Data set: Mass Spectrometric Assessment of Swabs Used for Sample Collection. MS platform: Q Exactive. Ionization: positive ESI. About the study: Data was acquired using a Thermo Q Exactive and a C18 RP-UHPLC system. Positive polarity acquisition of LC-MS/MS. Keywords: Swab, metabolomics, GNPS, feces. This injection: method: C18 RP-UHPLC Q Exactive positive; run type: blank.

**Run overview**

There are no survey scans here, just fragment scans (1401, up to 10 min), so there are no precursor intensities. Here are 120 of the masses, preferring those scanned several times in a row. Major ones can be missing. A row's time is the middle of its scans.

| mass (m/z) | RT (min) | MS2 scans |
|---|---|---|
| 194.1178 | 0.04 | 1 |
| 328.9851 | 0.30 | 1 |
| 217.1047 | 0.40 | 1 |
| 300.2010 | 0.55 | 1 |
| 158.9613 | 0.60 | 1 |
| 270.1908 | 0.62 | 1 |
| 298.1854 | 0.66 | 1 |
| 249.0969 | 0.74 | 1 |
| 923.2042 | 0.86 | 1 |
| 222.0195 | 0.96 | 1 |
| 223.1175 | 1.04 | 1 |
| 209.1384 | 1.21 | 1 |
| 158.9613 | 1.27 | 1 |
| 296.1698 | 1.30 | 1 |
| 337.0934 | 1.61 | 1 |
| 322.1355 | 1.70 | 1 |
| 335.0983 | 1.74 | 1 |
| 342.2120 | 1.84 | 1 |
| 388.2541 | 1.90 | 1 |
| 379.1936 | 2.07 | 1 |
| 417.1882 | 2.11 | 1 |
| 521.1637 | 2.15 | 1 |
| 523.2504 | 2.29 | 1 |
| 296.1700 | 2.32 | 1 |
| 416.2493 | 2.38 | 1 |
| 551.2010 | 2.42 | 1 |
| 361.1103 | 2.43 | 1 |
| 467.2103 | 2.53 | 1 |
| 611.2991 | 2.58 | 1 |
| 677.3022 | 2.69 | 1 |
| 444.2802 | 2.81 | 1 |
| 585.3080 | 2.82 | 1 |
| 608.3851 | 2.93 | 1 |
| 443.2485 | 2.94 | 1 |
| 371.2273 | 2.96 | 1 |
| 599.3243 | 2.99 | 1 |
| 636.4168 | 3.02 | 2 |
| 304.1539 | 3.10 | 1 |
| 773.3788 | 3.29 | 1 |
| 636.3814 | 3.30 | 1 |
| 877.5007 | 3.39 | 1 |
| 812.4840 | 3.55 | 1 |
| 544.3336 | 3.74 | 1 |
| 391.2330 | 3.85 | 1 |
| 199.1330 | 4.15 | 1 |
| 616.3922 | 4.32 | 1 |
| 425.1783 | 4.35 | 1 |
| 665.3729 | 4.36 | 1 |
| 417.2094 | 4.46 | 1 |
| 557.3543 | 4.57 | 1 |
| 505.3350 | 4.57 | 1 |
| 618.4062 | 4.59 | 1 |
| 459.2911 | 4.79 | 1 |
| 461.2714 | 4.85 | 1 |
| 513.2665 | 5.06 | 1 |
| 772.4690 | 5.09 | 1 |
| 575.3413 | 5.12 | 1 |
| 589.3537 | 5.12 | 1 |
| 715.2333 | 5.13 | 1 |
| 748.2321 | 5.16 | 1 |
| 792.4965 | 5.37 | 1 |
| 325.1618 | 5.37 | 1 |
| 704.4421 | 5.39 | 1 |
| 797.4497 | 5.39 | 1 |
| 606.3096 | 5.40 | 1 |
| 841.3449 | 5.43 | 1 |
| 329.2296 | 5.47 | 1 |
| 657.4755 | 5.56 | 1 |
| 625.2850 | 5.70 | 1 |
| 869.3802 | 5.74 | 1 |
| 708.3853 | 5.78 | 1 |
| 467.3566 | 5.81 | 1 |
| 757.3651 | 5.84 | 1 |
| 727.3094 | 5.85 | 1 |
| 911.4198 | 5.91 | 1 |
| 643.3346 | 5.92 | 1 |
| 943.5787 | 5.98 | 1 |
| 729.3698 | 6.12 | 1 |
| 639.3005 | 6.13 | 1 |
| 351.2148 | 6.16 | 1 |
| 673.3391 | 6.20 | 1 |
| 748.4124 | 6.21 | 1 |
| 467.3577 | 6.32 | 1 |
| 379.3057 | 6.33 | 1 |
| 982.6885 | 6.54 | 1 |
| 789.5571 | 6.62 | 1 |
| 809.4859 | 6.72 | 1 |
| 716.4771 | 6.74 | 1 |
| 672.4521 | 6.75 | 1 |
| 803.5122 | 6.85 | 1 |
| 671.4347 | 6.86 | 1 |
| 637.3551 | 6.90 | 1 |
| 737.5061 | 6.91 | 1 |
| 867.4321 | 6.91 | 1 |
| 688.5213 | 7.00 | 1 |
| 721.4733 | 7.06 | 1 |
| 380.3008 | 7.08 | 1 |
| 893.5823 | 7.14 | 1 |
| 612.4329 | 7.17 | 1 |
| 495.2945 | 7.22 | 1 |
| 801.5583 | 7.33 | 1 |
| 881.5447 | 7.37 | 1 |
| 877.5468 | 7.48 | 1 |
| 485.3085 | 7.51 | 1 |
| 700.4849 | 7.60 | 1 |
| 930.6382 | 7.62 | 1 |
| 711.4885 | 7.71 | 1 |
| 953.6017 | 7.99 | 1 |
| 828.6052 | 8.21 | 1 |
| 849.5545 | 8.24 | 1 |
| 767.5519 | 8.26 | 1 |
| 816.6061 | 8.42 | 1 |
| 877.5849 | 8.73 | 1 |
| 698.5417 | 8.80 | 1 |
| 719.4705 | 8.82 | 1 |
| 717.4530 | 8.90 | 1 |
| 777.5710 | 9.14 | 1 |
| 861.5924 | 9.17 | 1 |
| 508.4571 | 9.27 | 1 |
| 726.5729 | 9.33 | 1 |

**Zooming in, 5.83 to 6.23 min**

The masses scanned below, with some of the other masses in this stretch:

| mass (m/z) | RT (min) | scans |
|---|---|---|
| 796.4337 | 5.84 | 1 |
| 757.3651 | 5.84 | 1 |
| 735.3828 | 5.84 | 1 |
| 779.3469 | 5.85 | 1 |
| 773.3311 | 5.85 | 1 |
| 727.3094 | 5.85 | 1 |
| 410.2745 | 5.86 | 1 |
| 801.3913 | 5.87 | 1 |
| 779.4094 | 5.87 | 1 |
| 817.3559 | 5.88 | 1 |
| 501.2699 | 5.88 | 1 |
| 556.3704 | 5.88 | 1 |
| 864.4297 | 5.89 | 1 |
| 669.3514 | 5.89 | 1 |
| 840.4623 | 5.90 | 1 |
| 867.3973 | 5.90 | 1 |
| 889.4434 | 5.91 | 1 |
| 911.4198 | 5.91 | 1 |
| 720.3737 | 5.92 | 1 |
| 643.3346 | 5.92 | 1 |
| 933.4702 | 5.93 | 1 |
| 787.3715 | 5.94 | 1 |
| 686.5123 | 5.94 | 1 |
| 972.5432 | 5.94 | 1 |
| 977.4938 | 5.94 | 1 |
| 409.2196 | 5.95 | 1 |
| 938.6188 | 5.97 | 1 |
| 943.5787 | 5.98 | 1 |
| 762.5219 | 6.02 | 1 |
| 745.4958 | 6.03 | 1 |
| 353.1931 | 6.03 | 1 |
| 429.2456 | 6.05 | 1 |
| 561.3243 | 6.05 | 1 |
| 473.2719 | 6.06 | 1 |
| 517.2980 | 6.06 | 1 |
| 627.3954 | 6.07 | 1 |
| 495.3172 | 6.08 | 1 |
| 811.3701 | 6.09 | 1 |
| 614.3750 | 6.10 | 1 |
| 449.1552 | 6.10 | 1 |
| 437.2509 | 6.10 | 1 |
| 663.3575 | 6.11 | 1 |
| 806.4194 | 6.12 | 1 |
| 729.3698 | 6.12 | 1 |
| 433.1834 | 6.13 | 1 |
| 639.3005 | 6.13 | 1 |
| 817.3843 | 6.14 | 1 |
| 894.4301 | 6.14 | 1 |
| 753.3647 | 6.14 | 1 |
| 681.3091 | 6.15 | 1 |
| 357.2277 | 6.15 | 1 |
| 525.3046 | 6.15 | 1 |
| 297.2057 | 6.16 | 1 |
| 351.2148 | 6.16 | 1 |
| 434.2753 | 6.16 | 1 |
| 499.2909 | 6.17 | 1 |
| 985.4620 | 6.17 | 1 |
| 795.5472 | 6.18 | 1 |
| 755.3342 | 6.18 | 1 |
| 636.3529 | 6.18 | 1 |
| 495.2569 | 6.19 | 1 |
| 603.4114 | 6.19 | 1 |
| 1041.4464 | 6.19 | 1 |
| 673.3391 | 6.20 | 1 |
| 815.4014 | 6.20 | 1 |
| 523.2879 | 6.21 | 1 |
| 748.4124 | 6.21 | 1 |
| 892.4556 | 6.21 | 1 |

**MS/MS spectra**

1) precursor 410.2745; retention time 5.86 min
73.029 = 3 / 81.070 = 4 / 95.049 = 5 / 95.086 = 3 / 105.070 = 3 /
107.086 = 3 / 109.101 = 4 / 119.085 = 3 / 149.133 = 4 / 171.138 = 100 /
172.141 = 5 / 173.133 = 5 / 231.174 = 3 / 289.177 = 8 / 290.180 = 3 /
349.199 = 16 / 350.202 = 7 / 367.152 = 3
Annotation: Likely formula C19H36O8 ([M+NH4]+, ion C19H40NO8+).
Ranked candidates for C19H36O8 [M+NH4]+: CCCCCCCC(=O)OCCOCCOCCOCCOCC(=O)OC: 0.05; CCCCCCCC(=O)OCCOCCOCCOCCOCCC(=O)O: 0.04; CCCCC(CC)C(=O)OCCOCCOCCOCCOCCC(=O)O: 0.03; none of these: 0.88

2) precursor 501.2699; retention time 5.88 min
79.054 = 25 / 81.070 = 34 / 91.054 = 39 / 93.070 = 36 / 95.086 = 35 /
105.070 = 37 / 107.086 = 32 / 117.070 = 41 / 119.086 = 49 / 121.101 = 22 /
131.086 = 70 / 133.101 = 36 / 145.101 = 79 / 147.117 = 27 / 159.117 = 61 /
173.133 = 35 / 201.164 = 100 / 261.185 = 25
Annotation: Best ion formula, uncertain: C25H41O10+.

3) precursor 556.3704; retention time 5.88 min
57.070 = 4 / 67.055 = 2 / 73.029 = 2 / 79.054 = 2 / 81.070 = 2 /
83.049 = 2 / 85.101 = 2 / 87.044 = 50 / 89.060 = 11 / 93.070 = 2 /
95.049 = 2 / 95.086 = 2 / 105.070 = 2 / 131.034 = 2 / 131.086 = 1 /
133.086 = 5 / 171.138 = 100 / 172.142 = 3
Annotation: Likely formula C26H50O11 ([M+NH4]+, ion C26H54NO11+).
Ranked candidates for C26H50O11 [M+NH4]+: CCCCCCCC(=O)OCCOCCOCCOCCOCCOCCOCCOCCOC(C)=O: 0.49; none of these: 0.51

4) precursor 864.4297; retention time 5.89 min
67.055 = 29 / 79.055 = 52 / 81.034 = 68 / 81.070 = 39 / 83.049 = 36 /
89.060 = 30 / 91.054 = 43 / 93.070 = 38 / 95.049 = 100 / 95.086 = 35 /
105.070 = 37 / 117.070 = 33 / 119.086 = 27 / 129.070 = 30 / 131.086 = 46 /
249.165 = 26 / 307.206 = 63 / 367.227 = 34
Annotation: By mass alone: 131.086 C10H11+, 95.049 C6H7O+, 91.054 C7H7+, 81.034 C5H5O+, 79.055 C6H7+. Commonly read as 91.054 (benzyl or tropylium), though other structures fit. Formula: undetermined. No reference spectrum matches.

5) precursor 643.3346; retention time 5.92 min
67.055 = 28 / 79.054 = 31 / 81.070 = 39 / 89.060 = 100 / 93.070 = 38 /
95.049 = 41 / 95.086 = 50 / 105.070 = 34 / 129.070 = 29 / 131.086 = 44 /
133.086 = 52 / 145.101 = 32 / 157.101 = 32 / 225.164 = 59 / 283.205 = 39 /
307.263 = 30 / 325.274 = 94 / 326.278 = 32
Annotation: Composition C32H51O13+; not identified further.

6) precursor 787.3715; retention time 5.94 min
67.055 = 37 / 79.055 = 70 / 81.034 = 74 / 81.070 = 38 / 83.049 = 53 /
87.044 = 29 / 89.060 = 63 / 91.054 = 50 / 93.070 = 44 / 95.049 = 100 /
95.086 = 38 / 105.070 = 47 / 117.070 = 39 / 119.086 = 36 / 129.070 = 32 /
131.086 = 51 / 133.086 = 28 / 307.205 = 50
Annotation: By mass alone: 95.049 C6H7O+, 89.060 C4H9O2+, 83.049 C5H7O+, 81.034 C5H5O+, 79.055 C6H7+. Commonly read as 89.060 (polyethylene glycol unit), though other structures fit. Formula: undetermined. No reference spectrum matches.

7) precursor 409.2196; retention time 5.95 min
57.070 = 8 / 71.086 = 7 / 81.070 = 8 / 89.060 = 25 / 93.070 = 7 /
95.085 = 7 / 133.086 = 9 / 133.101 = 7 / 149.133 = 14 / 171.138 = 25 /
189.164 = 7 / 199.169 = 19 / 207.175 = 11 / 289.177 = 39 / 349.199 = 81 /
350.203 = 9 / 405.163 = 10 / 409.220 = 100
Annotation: Likely formula C20H34O7 ([M+Na]+, ion C20H34NaO7+).

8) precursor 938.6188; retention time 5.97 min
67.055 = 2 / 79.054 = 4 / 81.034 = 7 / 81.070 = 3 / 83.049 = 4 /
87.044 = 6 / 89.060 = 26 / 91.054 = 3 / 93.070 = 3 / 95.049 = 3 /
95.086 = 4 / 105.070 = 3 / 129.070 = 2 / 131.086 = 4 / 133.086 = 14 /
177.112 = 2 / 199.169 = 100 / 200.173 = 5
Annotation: By mass alone: 89.060 C4H9O2+, 87.044 C4H7O2+, 81.034 C5H5O+. Commonly read as 89.060 (polyethylene glycol unit), though other structures fit. Formula: undetermined. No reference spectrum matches.

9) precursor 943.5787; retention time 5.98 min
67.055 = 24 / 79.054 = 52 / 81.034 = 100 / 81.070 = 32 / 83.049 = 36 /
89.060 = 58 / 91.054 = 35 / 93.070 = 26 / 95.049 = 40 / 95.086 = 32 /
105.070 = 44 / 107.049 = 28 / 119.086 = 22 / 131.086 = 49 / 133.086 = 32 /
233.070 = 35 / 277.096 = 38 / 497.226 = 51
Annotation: By mass alone: 131.086 C10H11+, 105.070 C8H9+, 89.060 C4H9O2+, 81.034 C5H5O+, 79.054 C6H7+. Commonly read as 89.060 (polyethylene glycol unit), though other structures fit. Formula: undetermined. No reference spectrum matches.

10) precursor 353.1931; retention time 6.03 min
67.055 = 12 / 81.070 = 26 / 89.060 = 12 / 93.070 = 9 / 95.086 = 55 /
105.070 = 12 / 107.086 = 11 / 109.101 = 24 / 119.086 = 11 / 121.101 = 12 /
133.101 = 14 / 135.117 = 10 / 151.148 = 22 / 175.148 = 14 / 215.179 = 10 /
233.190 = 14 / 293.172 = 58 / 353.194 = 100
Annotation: Likely formula C17H30O6 ([M+Na]+, ion C17H30NaO6+).

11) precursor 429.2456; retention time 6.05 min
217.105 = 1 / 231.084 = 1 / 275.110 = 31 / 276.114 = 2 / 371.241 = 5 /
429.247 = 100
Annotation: Likely formula C20H38O8 ([M+Na]+, ion C20H38NaO8+).
Ranked candidates for C20H38O8 [M+Na]+: CCCCCCCCCC(=O)OCCOCCOCCOCCOCC(=O)O: 0.46; none of these: 0.54

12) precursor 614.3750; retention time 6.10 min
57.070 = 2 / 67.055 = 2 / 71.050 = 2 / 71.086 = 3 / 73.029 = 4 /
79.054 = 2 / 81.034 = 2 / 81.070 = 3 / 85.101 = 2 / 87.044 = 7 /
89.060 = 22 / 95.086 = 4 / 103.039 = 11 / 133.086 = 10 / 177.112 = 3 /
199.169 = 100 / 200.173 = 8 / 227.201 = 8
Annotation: Likely formula C28H52O13 ([M+NH4]+, ion C28H56NO13+). Likely class: Carboxylic acids and derivatives.

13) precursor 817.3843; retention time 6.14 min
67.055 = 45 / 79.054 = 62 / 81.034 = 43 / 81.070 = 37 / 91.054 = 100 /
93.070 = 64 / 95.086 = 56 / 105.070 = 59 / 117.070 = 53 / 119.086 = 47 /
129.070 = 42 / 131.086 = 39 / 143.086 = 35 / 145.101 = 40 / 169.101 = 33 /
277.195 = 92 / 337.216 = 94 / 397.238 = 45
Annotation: By mass alone: 105.070 C8H9+, 95.086 C7H11+, 93.070 C7H9+, 91.054 C7H7+, 79.054 C6H7+. Commonly read as 91.054 (benzyl or tropylium), though other structures fit. Formula: undetermined. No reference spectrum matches.

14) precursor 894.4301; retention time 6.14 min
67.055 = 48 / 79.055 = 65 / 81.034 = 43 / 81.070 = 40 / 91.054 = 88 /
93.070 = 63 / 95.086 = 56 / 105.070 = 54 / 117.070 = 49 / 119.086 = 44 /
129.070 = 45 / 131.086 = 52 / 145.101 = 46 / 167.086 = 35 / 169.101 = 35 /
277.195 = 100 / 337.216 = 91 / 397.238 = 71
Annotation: By mass alone: 105.070 C8H9+, 95.086 C7H11+, 93.070 C7H9+, 91.054 C7H7+, 79.055 C6H7+. Commonly read as 91.054 (benzyl or tropylium), though other structures fit. Formula: undetermined. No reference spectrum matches.

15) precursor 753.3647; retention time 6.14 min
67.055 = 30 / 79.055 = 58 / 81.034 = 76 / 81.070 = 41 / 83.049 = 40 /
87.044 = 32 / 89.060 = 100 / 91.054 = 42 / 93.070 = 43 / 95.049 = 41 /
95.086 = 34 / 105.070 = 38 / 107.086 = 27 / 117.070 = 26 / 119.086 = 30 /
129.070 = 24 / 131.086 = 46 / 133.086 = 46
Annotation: Best ion formula, uncertain: C36H58NaO15+. This ion alone may not settle the call.

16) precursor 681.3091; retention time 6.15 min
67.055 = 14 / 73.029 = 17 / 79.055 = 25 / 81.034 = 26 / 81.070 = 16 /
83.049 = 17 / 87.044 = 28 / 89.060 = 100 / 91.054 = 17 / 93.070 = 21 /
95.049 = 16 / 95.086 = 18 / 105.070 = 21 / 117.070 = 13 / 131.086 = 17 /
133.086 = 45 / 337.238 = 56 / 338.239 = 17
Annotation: By mass alone: 93.070 C7H9+, 89.060 C4H9O2+, 87.044 C4H7O2+, 81.034 C5H5O+, 79.055 C6H7+. Commonly read as 89.060 (polyethylene glycol unit), though other structures fit. Tentative formulas, best first: C32H50NaO14+ 0.17; C34H49O14+ 0.14. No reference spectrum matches.

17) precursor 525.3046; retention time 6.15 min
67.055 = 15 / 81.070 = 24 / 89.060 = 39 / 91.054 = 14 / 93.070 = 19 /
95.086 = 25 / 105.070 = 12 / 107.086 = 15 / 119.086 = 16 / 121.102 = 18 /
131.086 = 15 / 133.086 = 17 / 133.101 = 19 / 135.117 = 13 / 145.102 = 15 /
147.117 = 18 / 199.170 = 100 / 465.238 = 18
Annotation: By mass alone: 121.102 C9H13+, 95.086 C7H11+, 93.070 C7H9+, 89.060 C4H9O2+, 81.070 C6H9+. Commonly read as 89.060 (polyethylene glycol unit), though other structures fit. Tentative formulas, best first: C28H45O9+ 0.47. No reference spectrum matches.

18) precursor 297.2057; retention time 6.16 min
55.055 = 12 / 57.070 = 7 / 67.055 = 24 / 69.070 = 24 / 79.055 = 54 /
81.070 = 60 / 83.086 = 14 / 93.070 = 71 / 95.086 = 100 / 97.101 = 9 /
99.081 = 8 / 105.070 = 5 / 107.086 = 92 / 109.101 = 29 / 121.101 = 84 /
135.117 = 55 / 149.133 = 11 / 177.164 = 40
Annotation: Level 4: C17H28O4 | [M+H]+.

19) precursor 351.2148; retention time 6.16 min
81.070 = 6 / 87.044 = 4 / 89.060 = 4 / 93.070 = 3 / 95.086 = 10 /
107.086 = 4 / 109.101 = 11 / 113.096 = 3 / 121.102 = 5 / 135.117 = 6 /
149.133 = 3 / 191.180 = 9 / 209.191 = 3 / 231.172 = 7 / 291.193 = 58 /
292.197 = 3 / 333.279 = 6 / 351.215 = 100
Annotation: Likely formula C18H32O5 ([M+Na]+, ion C18H32NaO5+).

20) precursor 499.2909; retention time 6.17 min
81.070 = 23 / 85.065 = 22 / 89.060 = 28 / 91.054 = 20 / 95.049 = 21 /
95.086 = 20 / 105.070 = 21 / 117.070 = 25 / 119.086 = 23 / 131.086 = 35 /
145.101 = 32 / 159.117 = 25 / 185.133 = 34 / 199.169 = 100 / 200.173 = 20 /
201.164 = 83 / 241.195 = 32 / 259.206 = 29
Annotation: By mass alone: 159.117 C12H15+, 145.101 C11H13+, 131.086 C10H11+, 117.070 C9H9+, 89.060 C4H9O2+. Commonly read as 89.060 (polyethylene glycol unit), though other structures fit. Tentative formulas, best first: C26H43O9+ 0.47. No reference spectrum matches.

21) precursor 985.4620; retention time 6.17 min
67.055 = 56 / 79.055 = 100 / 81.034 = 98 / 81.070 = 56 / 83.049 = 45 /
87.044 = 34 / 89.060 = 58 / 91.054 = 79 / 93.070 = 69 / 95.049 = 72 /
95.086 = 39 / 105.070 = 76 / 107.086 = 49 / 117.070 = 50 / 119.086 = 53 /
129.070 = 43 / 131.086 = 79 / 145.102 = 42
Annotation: By mass alone: 131.086 C10H11+, 105.070 C8H9+, 91.054 C7H7+, 81.034 C5H5O+, 79.055 C6H7+. Commonly read as 91.054 (benzyl or tropylium), though other structures fit. Formula: undetermined. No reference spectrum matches.

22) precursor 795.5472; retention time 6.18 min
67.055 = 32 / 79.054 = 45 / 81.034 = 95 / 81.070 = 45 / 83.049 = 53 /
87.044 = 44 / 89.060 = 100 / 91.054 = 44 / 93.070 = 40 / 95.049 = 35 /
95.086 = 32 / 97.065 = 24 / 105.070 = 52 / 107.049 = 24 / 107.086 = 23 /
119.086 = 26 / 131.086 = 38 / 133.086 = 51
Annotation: [M+Na]+ of C39H80O14; best candidate, uncertain: CC(O)COC(C)COC(C)COC(C)COC(C)COC(C)COC(C)COC(C)COC(C)COC(C)COC(C)COC(C)COC(C)CO. This ion alone may not settle the call.

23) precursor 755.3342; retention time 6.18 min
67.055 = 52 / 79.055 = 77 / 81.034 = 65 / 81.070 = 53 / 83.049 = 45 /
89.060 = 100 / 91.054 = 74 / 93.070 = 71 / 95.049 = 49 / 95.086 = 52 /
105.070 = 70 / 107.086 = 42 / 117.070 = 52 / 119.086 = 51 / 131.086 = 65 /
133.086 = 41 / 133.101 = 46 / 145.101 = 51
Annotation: By mass alone: 105.070 C8H9+, 93.070 C7H9+, 91.054 C7H7+, 89.060 C4H9O2+, 79.055 C6H7+. Commonly read as 91.054 (benzyl or tropylium), 89.060 (polyethylene glycol unit), though other structures fit. Tentative formulas, best first: C33H55O19+ 0.82; C44H52O9P+ 0.08. The first would be C33H54O19 as [M+H]+. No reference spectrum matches.

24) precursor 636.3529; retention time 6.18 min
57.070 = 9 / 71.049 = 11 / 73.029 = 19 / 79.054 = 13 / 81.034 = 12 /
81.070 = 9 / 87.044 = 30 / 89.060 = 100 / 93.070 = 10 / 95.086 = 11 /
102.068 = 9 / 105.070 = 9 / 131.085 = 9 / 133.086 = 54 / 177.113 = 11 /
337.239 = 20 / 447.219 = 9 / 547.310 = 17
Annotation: By mass alone: 89.060 C4H9O2+, 87.044 C4H7O2+, 81.034 C5H5O+, 79.054 C6H7+, 73.029 C3H5O2+. Commonly read as 89.060 (polyethylene glycol unit), though other structures fit. Tentative formulas, best first: C37H50NO8+ 0.53. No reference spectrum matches.

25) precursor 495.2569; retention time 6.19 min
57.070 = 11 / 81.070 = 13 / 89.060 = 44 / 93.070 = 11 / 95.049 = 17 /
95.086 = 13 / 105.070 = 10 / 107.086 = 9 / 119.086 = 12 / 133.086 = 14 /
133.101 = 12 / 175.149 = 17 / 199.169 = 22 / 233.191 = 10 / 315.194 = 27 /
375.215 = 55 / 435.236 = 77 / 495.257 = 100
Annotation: Mass differences fit C2H4O2 to 435.236, C6H12O6 to 315.194. Likely formula C24H40O9 ([M+Na]+, ion C24H40NaO9+).

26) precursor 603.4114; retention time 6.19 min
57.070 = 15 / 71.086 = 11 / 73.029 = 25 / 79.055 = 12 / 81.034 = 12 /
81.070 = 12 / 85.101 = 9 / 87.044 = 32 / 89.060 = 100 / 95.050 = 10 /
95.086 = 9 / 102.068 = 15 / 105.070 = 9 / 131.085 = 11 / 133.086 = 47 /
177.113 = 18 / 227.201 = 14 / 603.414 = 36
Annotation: Likely formula C30H60O10 ([M+Na]+, ion C30H60NaO10+).

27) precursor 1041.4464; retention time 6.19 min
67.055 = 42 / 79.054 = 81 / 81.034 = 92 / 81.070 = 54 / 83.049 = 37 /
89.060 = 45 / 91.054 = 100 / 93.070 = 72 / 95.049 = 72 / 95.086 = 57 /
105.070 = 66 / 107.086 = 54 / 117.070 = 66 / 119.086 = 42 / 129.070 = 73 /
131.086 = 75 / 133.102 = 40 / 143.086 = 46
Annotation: By mass alone: 131.086 C10H11+, 129.070 C10H9+, 91.054 C7H7+, 81.034 C5H5O+, 79.054 C6H7+. Commonly read as 91.054 (benzyl or tropylium), though other structures fit. Formula: undetermined. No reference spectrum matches.

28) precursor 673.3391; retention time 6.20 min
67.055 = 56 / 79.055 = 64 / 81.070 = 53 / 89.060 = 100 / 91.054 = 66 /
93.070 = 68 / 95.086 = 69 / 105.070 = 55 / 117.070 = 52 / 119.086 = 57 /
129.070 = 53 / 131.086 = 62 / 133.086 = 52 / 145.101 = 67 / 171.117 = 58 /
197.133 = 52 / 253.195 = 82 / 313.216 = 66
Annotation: By mass alone: 145.101 C11H13+, 95.086 C7H11+, 93.070 C7H9+, 91.054 C7H7+, 89.060 C4H9O2+. Commonly read as 91.054 (benzyl or tropylium), 89.060 (polyethylene glycol unit), though other structures fit. Tentative formulas, best first: C28H53N2O16+ 0.22. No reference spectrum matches.

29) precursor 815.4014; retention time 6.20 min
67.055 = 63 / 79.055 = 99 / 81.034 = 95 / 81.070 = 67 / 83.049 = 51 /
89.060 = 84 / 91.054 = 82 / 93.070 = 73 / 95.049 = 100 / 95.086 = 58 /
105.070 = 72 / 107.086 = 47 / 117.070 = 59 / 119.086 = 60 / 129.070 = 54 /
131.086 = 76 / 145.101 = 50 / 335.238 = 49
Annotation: By mass alone: 95.049 C6H7O+, 91.054 C7H7+, 89.060 C4H9O2+, 81.034 C5H5O+, 79.055 C6H7+. Commonly read as 91.054 (benzyl or tropylium), 89.060 (polyethylene glycol unit), though other structures fit. Formula: undetermined. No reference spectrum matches.

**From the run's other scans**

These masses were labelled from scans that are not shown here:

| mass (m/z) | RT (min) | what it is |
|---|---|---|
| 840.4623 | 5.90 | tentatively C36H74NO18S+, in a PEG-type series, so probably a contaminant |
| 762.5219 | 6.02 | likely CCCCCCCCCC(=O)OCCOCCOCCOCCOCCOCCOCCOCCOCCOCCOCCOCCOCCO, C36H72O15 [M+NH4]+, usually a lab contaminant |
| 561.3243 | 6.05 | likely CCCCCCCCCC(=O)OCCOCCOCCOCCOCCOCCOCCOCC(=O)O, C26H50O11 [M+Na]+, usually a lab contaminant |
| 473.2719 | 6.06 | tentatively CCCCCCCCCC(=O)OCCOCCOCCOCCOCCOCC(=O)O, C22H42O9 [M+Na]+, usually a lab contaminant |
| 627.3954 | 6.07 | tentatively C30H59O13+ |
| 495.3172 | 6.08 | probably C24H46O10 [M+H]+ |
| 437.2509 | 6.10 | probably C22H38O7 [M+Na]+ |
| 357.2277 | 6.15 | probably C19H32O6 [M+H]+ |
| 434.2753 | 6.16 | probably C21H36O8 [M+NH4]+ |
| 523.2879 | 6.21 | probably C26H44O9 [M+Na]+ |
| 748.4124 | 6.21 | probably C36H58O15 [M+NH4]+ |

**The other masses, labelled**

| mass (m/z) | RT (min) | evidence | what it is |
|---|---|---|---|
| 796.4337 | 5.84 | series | likely a PEG-type polymer or detergent, in a series 44.026 Da apart in neutral mass |
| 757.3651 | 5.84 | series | likely a PEG-type polymer or detergent, in a series 44.026 Da apart in neutral mass |
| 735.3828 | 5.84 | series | likely a PEG-type polymer or detergent, in a series 44.026 Da apart in neutral mass |
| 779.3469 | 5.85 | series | likely a PEG-type polymer or detergent, in a series 44.026 Da apart in neutral mass |
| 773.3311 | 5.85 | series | likely a PEG-type polymer or detergent, in a series 44.026 Da apart in neutral mass |
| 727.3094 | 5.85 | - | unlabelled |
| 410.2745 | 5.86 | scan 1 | probably C19H36O8 [M+NH4]+ |
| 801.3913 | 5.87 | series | likely a PEG-type polymer or detergent, in a series 44.026 Da apart in neutral mass |
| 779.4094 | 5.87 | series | likely a PEG-type polymer or detergent, in a series 44.026 Da apart in neutral mass |
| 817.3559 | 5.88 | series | likely a PEG-type polymer or detergent, in a series 44.026 Da apart in neutral mass |
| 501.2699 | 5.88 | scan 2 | tentatively C25H41O10+ |
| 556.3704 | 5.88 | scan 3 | probably C26H50O11 [M+NH4]+ |
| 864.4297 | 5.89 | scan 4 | unlabelled |
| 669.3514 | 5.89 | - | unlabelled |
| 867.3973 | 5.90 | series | likely a PEG-type polymer or detergent, in a series 44.026 Da apart in neutral mass |
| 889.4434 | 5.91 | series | likely a PEG-type polymer or detergent, in a series 44.026 Da apart in neutral mass |
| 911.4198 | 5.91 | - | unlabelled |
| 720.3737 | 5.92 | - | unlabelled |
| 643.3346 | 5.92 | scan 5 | C32H51O13+ |
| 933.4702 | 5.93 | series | likely a PEG-type polymer or detergent, in a series 44.026 Da apart in neutral mass |
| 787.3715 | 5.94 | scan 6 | unlabelled |
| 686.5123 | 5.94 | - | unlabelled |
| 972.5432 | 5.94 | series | likely a PEG-type polymer or detergent, in a series 44.026 Da apart in neutral mass |
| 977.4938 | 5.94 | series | likely a PEG-type polymer or detergent, in a series 44.026 Da apart in neutral mass |
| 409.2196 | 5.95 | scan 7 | probably C20H34O7 [M+Na]+ |
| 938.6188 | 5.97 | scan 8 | unlabelled |
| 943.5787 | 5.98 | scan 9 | unlabelled |
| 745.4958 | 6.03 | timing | probably [M+H]+ of the molecule that gives 762.5219 (C36H72O15), usually a lab contaminant |
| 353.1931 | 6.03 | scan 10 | probably C17H30O6 [M+Na]+ |
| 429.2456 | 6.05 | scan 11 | probably C20H38O8 [M+Na]+, in a PEG-type series, so probably a contaminant |
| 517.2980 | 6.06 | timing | probably [M+Na]+ of the molecule that gives 495.3172 (C24H46O10) |
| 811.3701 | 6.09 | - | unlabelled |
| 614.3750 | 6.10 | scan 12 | probably C28H52O13 [M+NH4]+ |
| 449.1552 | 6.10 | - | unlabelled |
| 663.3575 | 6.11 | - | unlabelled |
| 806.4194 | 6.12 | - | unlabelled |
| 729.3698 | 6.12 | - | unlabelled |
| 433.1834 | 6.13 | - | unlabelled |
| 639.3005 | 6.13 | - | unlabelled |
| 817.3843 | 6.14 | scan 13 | unlabelled |
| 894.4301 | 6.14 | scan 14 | unlabelled |
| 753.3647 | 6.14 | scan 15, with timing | probably [M+Na]+ of the molecule that gives 748.4124 (C36H58O15) |
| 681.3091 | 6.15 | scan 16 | unlabelled |
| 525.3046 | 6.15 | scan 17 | unlabelled |
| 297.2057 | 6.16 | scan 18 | probably C17H28O4 [M+H]+ |
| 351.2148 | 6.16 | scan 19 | probably C18H32O5 [M+Na]+ |
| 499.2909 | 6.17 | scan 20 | unlabelled |
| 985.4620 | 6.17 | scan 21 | unlabelled |
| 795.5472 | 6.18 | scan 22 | tentatively CC(O)COC(C)COC(C)COC(C)COC(C)COC(C)COC(C)COC(C)COC(C)COC(C)COC(C)COC(C)COC(C)CO, C39H80O14 [M+Na]+, usually a lab contaminant |
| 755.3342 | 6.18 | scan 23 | unlabelled |
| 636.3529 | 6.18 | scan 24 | unlabelled |
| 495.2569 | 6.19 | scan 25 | probably C24H40O9 [M+Na]+ |
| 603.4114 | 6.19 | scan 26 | probably C30H60O10 [M+Na]+ |
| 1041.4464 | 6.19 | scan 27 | unlabelled |
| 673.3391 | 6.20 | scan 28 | unlabelled |
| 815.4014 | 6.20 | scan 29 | unlabelled |
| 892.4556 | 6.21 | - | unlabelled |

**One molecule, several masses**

- At 6.02 min, 2 masses probably come from one molecule, likely CCCCCCCCCC(=O)OCCOCCOCCOCCOCCOCCOCCOCCOCCOCCOCCOCCOCCO (C36H72O15), usually a lab contaminant: 762.5219 [M+NH4]+ and 745.4958 [M+H]+.
- At 6.08 min, 2 masses probably come from one molecule, C24H46O10: 495.3172 [M+H]+ and 517.2980 [M+Na]+.
- At 6.21 min, 2 masses probably come from one molecule, C36H58O15: 748.4124 [M+NH4]+ and 753.3647 [M+Na]+.